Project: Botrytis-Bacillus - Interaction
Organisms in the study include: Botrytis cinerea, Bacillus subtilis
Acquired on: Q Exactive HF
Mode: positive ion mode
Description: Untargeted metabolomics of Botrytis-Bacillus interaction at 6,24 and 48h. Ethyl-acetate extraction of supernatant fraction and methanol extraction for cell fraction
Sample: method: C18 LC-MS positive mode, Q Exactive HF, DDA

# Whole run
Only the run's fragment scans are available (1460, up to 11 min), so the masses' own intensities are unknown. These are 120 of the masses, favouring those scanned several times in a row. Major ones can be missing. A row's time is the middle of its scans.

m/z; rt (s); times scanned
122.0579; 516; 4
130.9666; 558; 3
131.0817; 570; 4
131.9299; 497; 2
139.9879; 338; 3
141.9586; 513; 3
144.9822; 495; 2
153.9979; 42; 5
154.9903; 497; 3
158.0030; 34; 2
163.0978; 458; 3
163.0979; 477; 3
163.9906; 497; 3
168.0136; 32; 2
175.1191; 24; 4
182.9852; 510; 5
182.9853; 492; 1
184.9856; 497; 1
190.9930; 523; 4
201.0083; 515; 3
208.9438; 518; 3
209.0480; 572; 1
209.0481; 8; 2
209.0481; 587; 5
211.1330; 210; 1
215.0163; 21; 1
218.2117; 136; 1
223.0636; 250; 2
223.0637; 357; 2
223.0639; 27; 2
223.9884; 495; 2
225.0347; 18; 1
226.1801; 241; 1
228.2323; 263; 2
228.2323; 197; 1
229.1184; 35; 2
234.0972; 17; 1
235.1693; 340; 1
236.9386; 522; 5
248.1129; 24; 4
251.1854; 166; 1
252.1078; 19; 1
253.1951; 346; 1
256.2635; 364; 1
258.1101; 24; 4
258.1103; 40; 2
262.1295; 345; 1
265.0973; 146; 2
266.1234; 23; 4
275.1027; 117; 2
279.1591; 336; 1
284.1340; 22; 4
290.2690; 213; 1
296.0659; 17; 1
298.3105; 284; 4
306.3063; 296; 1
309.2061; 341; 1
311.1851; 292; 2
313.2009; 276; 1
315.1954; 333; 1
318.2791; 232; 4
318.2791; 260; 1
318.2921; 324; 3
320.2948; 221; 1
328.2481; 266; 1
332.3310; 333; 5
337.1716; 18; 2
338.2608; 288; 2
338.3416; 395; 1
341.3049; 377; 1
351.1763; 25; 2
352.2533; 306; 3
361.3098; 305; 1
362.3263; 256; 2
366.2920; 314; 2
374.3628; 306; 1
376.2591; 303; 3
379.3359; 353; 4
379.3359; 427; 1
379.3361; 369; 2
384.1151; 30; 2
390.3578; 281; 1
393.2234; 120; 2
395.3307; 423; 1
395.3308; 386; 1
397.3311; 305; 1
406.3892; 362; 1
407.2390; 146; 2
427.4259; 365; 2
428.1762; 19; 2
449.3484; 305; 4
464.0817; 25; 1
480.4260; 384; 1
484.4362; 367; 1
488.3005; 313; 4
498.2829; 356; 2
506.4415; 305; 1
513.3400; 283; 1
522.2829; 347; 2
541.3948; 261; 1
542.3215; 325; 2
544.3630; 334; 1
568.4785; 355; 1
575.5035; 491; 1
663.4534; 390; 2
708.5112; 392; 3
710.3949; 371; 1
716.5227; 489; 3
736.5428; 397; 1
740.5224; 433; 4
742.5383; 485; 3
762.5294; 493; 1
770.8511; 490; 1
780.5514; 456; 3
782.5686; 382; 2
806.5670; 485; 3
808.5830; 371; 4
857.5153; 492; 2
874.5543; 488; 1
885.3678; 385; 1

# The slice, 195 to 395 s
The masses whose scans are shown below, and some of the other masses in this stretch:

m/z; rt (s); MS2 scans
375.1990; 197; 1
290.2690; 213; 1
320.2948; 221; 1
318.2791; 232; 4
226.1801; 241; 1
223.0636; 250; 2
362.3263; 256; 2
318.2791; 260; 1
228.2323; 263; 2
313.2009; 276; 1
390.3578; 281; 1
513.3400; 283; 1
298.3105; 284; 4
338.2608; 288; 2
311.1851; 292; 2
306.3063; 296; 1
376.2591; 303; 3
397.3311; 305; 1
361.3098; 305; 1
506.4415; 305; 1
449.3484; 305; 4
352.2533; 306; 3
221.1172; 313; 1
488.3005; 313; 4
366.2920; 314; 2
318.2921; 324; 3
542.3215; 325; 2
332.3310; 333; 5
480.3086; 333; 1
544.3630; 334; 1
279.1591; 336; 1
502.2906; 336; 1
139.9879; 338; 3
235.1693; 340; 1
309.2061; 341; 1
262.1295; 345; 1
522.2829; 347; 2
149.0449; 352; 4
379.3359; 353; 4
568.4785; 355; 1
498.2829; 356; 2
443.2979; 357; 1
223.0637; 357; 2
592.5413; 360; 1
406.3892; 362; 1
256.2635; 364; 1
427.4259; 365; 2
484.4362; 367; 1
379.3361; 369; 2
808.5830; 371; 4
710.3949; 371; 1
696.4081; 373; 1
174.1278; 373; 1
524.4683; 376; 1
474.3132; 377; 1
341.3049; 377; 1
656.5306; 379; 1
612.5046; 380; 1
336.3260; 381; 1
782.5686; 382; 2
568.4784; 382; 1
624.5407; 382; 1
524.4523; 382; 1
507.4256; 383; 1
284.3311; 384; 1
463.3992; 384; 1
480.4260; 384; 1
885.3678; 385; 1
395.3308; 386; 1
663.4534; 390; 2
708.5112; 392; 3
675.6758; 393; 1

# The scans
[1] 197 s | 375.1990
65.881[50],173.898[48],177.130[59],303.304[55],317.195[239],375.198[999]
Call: Best ion formula, uncertain: C16H32NaO8+.

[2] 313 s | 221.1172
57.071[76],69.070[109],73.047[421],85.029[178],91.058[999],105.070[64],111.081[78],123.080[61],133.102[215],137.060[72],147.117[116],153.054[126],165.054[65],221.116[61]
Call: Ion formula C13H17O3+; adduct and structure open. Some main peaks are unassigned, so the spectrum may be mixed.

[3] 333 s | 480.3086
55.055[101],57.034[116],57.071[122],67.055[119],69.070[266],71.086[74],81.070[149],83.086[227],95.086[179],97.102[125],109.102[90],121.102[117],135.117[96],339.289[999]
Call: Level 3: LPE 18:1 | C23H46NO7P | [M+H]+.
Peak assignments: 55.055 C4H7+; 57.034 C3H5O+; 57.071 C4H9+; 67.055 C5H7+; 69.070 C5H9+; 71.086 C5H11+; 81.070 C6H9+; 83.086 C6H11+; 95.086 C7H11+; 97.102 C7H13+; 109.102 C8H13+; 121.102 C9H13+; 135.117 C10H15+; 339.289 C21H39O3+ (loss of C2H8NO4P)

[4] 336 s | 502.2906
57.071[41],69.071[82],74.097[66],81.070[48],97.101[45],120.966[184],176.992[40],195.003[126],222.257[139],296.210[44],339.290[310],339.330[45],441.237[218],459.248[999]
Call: Appears at about the same time as scan 3, and together they fit one molecule, C23H46NO7P, as [M+H]+ there and [M+Na]+ here. The ion is then C23H46NNaO7P+.

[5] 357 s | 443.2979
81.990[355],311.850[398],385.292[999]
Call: Best ion formula, uncertain: C22H44NaO7+. This ion alone may not settle the call.

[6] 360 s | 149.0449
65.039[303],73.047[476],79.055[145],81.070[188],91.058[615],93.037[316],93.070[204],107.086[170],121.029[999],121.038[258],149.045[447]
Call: No formula scored well. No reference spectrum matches.

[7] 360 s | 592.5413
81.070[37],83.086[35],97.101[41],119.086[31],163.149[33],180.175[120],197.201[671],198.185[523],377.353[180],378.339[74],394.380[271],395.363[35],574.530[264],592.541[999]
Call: [M+H]+ of C36H69N3O3; best candidate, uncertain: 1,14,27-triazacyclononatriacontane-2,15,28-trione, O=C1CCCCCCCCCCCNC(=O)CCCCCCCCCCCNC(=O)CCCCCCCCCCCN1. (p = 0.54).
Peak assignments: 81.070 C6H9+; 83.086 C6H11+; 97.101 C7H13+; 119.086 C9H11+; 163.149 C12H19+; 180.175 C12H22N+; 197.201 C12H25N2+; 198.185 C12H24NO+; 377.353 C24H45N2O+; 378.339 C24H44NO2+; 394.380 C24H48N3O+ (loss of C12H22O2); 592.541 C36H70N3O3+ precursor
Possible structures for C36H69N3O3 [M+H]+ (probability): 1,14,27-triazacyclononatriacontane-2,15,28-trione, O=C1CCCCCCCCCCCNC(=O)CCCCCCCCCCCNC(=O)CCCCCCCCCCCN1, p=54%; other, p=46%

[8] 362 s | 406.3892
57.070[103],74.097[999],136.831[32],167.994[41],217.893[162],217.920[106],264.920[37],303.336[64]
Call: Best ion formula, uncertain: C23H52NO4+. This scan alone may not settle the call. (p = 0.73).
Peak assignments: 57.070 C4H9+; 74.097 C4H12N+

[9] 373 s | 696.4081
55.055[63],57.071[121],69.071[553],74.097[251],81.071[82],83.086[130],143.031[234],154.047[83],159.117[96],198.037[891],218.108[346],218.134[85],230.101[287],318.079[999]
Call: Fragments with one fitting formula: 159.117 C12H15+, 83.086 C6H11+, 74.097 C4H12N+, 69.071 C5H9+, 55.055 C4H7+. No formula scored well. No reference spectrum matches.

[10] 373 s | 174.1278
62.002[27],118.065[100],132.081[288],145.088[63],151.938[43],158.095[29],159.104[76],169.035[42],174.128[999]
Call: [M+H]+ of C12H15N; best candidate, uncertain: 2,2,4-Trimethyl-1,2-dihydroquinoline, CC1=CC(C)(C)Nc2ccccc21. (p = 0.65).
Peak assignments: 62.002 C4N+ (loss of C8H16); 118.065 C8H8N+ (loss of C4H8); 132.081 C9H10N+ (loss of C3H6); 145.088 C10H11N+•; 159.104 C11H13N+•; 174.128 C12H16N+ precursor
Possible structures for C12H15N [M+H]+ (probability): 2,2,4-Trimethyl-1,2-dihydroquinoline, CC1=CC(C)(C)Nc2ccccc21, p=65%; other, p=35%

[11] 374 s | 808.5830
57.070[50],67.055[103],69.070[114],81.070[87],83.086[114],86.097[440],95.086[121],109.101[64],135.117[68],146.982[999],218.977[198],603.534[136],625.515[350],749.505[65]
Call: C44H84NNaO8P+; most likely C44H84NO8P as [M+Na]+. No structure assigned. (p = 0.81). Likely class: Glycerophospholipids.
Peak assignments: 57.070 C4H9+; 67.055 C5H7+; 69.070 C5H9+; 81.070 C6H9+; 83.086 C6H11+; 86.097 C5H12N+; 95.086 C7H11+; 109.101 C8H13+; 135.117 C10H15+; 146.982 C2H5NaO4P+; 603.534 C37H72NaO4+

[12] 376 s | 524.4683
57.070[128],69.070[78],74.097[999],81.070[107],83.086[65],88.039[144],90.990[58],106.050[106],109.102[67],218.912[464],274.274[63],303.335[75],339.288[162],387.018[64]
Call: Fragments with one fitting formula: 109.102 C8H13+, 106.050 C3H8NO3+, 88.039 C3H6NO2+, 81.070 C6H9+, 74.097 C4H12N+, 69.070 C5H9+, 57.070 C4H9+. No formula scored well. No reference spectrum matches.

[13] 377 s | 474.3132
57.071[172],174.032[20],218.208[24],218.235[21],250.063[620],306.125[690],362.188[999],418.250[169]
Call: Best ion formula, uncertain: C28H45NO3P+. (p = 0.72). Likely class: Benzene and substituted derivatives.
Peak assignments: 57.071 C4H9+; 250.063 C12H13NO3P+; 306.125 C16H21NO3P+ (loss of C12H24); 418.250 C24H37NO3P+ (loss of C4H8)
Possible structures for C28H44NO3P [M+H]+ (probability): CC(C)(C)c1ccc(OP(N)(=O)Oc2ccc(C(C)(C)C)cc2C(C)(C)C)c(C(C)(C)C)c1 (in silico), p=18%; other, p=82%

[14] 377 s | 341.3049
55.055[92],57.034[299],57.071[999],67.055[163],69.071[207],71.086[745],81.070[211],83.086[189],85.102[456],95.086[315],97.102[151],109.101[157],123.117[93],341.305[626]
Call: Likely the lipid MG 18:0 (C21H42O4, [M+H-H2O]+). (p = 0.81).
Peak assignments: 55.055 C4H7+; 57.034 C3H5O+; 57.071 C4H9+; 67.055 C5H7+; 69.071 C5H9+; 71.086 C5H11+; 81.070 C6H9+; 83.086 C6H11+; 85.102 C6H13+; 95.086 C7H11+; 97.102 C7H13+; 109.101 C8H13+; 123.117 C9H15+; 341.305 C21H41O3+ precursor

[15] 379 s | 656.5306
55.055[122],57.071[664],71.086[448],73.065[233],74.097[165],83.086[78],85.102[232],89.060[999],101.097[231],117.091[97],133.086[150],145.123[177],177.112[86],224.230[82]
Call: [M+NH4]+ of C34H70O10; a weak lead is CCCCCCCCCCCCCCCCOCCOCCOCCOCCOCCOCCOCCOCCOCCO or something close to it. (p = 0.69).
Peak assignments: 55.055 C4H7+; 57.071 C4H9+; 71.086 C5H11+; 73.065 C4H9O+; 83.086 C6H11+; 85.102 C6H13+; 101.097 C6H13O+; 117.091 C6H13O2+; 145.123 C8H17O2+

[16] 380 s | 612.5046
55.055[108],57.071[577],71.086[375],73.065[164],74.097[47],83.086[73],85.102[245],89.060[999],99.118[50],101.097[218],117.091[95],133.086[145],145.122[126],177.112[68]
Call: [M+NH4]+ of C32H66O9; a weak lead is CCCCCCCCCCCCOCCOCCOCCOCCOCCOCCOCCOCCOCCCC or something close to it. (p = 0.66).
Peak assignments: 55.055 C4H7+; 57.071 C4H9+; 71.086 C5H11+; 73.065 C4H9O+; 83.086 C6H11+; 85.102 C6H13+; 99.118 C7H15+; 101.097 C6H13O+; 117.091 C6H13O2+; 145.122 C8H17O2+

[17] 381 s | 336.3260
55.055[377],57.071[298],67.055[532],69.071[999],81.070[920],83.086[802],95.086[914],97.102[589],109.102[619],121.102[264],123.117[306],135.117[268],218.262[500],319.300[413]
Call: Tentatively the lipid FA 22:2 amide (C22H41NO, [M+H]+). (p = 0.61).
Peak assignments: 55.055 C4H7+; 57.071 C4H9+; 67.055 C5H7+; 69.071 C5H9+; 81.070 C6H9+; 83.086 C6H11+; 95.086 C7H11+; 97.102 C7H13+; 109.102 C8H13+; 121.102 C9H13+; 123.117 C9H15+; 135.117 C10H15+; 319.300 C22H39O+ (loss of NH3)

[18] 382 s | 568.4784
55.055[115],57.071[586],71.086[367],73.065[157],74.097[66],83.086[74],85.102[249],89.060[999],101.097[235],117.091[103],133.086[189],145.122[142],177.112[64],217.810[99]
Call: [M+NH4]+ of C30H62O8; a weak lead is CCCCCCCCCCCCOCCOCCOCCOCCOCCOCCOCCOCCCC or something close to it. (p = 0.61).
Peak assignments: 55.055 C4H7+; 57.071 C4H9+; 71.086 C5H11+; 73.065 C4H9O+; 83.086 C6H11+; 85.102 C6H13+; 101.097 C6H13O+; 117.091 C6H13O2+; 145.122 C8H17O2+

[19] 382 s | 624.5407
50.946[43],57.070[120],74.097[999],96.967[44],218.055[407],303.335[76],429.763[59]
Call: Fragments with one fitting formula: 74.097 C4H12N+, 57.070 C4H9+. No formula scored well. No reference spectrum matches.

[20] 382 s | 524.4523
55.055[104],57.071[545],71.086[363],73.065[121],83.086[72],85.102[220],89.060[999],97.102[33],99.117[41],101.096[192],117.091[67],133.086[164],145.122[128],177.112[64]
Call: [M+NH4]+ of C28H58O7; probably CCCCCCCCCCCCOCCOCCOCCOCCOCCOCCOCCCC or a near isomer. (p = 0.70).
Peak assignments: 55.055 C4H7+; 57.071 C4H9+; 71.086 C5H11+; 73.065 C4H9O+; 83.086 C6H11+; 85.102 C6H13+; 99.117 C7H15+; 101.096 C6H13O+; 117.091 C6H13O2+; 145.122 C8H17O2+

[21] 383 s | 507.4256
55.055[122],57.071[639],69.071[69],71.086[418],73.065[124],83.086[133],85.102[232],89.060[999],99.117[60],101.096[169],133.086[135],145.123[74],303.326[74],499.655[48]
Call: Appears at about the same time as scan 20, and the two masses fit one molecule, C28H58O7, as [M+NH4]+ there and [M+H]+ here. [M+H]+ of C28H58O7; a weak lead is CCCCCCCCCCCCOCCOCCOCCOCCOCCOCCOCCCC or something close to it. (p = 0.56).
Peak assignments: 55.055 C4H7+; 57.071 C4H9+; 69.071 C5H9+; 71.086 C5H11+; 73.065 C4H9O+; 83.086 C6H11+; 85.102 C6H13+; 99.117 C7H15+; 101.096 C6H13O+; 145.123 C8H17O2+

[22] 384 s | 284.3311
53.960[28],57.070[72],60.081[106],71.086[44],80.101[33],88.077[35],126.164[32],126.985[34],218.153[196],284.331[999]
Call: Ion formula C19H42N+; adduct and structure open.

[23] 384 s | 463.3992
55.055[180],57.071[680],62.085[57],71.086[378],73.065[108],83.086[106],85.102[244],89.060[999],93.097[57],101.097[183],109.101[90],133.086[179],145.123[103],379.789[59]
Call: [M+H]+ of C26H54O6; a weak lead is CCCCCCCCCCCCOCCOCCOCCOCCOCCOCCCC or something close to it. (p = 0.56).
Peak assignments: 55.055 C4H7+; 57.071 C4H9+; 71.086 C5H11+; 73.065 C4H9O+; 83.086 C6H11+; 85.102 C6H13+; 101.097 C6H13O+; 109.101 C8H13+; 145.123 C8H17O2+

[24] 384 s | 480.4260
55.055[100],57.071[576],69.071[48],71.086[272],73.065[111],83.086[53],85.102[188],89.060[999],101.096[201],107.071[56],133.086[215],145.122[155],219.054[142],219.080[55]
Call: Elutes with scan 23, and the two masses fit one molecule, C26H54O6, as [M+H]+ there and [M+NH4]+ here. [M+NH4]+ of C26H54O6; a weak lead is CCCCCCCCCCCCOCCOCCOCCOCCOCCOCCCC or something close to it. (p = 0.67). Likely class: Organooxygen compounds.
Peak assignments: 55.055 C4H7+; 57.071 C4H9+; 69.071 C5H9+; 71.086 C5H11+; 73.065 C4H9O+; 83.086 C6H11+; 85.102 C6H13+; 101.096 C6H13O+; 107.071 C4H11O3+; 145.122 C8H17O2+

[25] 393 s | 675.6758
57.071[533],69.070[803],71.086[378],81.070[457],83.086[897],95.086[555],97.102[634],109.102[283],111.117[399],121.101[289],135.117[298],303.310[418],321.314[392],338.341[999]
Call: Ion formula C44H87N2O2+; adduct and structure open. (p = 0.99).
Peak assignments: 57.071 C4H9+; 69.070 C5H9+; 71.086 C5H11+; 81.070 C6H9+; 83.086 C6H11+; 95.086 C7H11+; 97.102 C7H13+; 109.102 C8H13+; 111.117 C8H15+; 121.101 C9H13+; 135.117 C10H15+

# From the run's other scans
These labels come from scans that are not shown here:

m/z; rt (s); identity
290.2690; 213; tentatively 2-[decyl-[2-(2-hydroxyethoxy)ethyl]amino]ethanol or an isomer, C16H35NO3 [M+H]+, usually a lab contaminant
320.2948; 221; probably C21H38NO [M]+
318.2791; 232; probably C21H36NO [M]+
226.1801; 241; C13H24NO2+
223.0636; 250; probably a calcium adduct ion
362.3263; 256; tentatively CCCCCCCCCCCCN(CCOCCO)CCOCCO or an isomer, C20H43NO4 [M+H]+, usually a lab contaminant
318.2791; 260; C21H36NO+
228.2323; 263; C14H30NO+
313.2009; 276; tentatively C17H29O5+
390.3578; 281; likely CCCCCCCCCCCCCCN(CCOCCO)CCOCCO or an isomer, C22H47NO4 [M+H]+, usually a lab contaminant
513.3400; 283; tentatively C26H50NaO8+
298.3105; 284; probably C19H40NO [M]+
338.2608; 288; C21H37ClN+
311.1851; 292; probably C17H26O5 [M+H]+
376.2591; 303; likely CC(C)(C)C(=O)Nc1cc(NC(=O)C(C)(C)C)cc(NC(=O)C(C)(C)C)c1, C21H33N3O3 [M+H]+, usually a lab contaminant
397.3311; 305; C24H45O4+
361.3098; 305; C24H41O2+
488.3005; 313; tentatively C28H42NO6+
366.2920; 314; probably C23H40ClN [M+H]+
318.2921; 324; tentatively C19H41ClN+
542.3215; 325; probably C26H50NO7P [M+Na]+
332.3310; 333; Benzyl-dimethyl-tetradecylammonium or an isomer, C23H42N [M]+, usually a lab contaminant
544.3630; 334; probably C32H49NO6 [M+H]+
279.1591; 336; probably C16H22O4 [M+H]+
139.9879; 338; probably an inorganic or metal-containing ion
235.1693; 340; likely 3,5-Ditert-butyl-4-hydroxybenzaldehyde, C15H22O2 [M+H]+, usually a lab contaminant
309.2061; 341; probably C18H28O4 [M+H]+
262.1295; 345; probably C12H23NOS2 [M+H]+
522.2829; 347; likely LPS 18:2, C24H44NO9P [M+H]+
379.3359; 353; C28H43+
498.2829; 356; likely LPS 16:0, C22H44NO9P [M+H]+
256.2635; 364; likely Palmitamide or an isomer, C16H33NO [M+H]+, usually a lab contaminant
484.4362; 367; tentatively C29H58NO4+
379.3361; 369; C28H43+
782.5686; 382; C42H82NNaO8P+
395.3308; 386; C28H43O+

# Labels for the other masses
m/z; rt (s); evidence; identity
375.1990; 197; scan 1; tentatively C16H32NaO8+
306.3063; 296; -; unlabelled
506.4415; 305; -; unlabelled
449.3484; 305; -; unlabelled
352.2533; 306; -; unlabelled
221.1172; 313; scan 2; probably C13H17O3+ (the spectrum may be mixed)
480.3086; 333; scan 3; LPE 18:1, C23H46NO7P [M+H]+
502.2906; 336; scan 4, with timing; probably [M+Na]+ of the molecule that gives 480.3086 (LPE 18:1)
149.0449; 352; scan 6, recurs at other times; unlabelled (perhaps background, or a peak's tail)
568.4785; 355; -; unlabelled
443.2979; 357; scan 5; tentatively C22H44NaO7+
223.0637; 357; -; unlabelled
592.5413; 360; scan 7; tentatively 1,14,27-triazacyclononatriacontane-2,15,28-trione, C36H69N3O3 [M+H]+, usually a lab contaminant
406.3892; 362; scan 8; tentatively C23H52NO4+
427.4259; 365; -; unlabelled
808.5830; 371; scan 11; probably C44H84NO8P [M+Na]+
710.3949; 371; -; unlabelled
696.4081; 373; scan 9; unlabelled
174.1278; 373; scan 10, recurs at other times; tentatively 2,2,4-Trimethyl-1,2-dihydroquinoline, C12H15N [M+H]+, usually a lab contaminant (perhaps background, or a peak's tail)
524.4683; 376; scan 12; unlabelled
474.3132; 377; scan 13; tentatively C28H45NO3P+
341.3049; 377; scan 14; likely MG 18:0, C21H42O4 [M+H-H2O]+
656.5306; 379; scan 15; tentatively CCCCCCCCCCCCCCCCOCCOCCOCCOCCOCCOCCOCCOCCOCCO or an isomer, C34H70O10 [M+NH4]+, usually a lab contaminant
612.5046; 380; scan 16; tentatively CCCCCCCCCCCCOCCOCCOCCOCCOCCOCCOCCOCCOCCCC or an isomer, C32H66O9 [M+NH4]+, usually a lab contaminant
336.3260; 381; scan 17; tentatively FA 22:2 amide, C22H41NO [M+H]+, usually a lab contaminant
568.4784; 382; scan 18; tentatively CCCCCCCCCCCCOCCOCCOCCOCCOCCOCCOCCOCCCC or an isomer, C30H62O8 [M+NH4]+, usually a lab contaminant
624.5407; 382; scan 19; unlabelled
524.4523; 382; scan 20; likely CCCCCCCCCCCCOCCOCCOCCOCCOCCOCCOCCCC or an isomer, C28H58O7 [M+NH4]+, usually a lab contaminant
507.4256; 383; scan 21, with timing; probably [M+H]+ of the molecule that gives 524.4523 (likely CCCCCCCCCCCCOCCOCCOCCOCCOCCOCCOCCCC or an isomer), usually a lab contaminant
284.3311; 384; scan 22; probably C19H42N+
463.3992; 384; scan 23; tentatively CCCCCCCCCCCCOCCOCCOCCOCCOCCOCCCC or an isomer, C26H54O6 [M+H]+, usually a lab contaminant
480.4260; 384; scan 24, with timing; probably [M+NH4]+ of the molecule that gives 463.3992 (tentatively CCCCCCCCCCCCOCCOCCOCCOCCOCCOCCCC or an isomer), usually a lab contaminant
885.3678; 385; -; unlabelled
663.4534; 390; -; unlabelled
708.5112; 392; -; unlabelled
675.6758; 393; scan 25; C44H87N2O2+

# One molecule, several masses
- At 333 s, 2 masses probably come from one molecule, LPE 18:1 (C23H46NO7P): 480.3086 [M+H]+ and 502.2906 [M+Na]+.
- At 382 s, 2 masses probably come from one molecule, likely CCCCCCCCCCCCOCCOCCOCCOCCOCCOCCOCCCC or an isomer (C28H58O7), usually a lab contaminant: 524.4523 [M+NH4]+ and 507.4256 [M+H]+.
- At 384 s, 2 masses probably come from one molecule, tentatively CCCCCCCCCCCCOCCOCCOCCOCCOCCOCCCC or an isomer (C26H54O6), usually a lab contaminant: 463.3992 [M+H]+ and 480.4260 [M+NH4]+.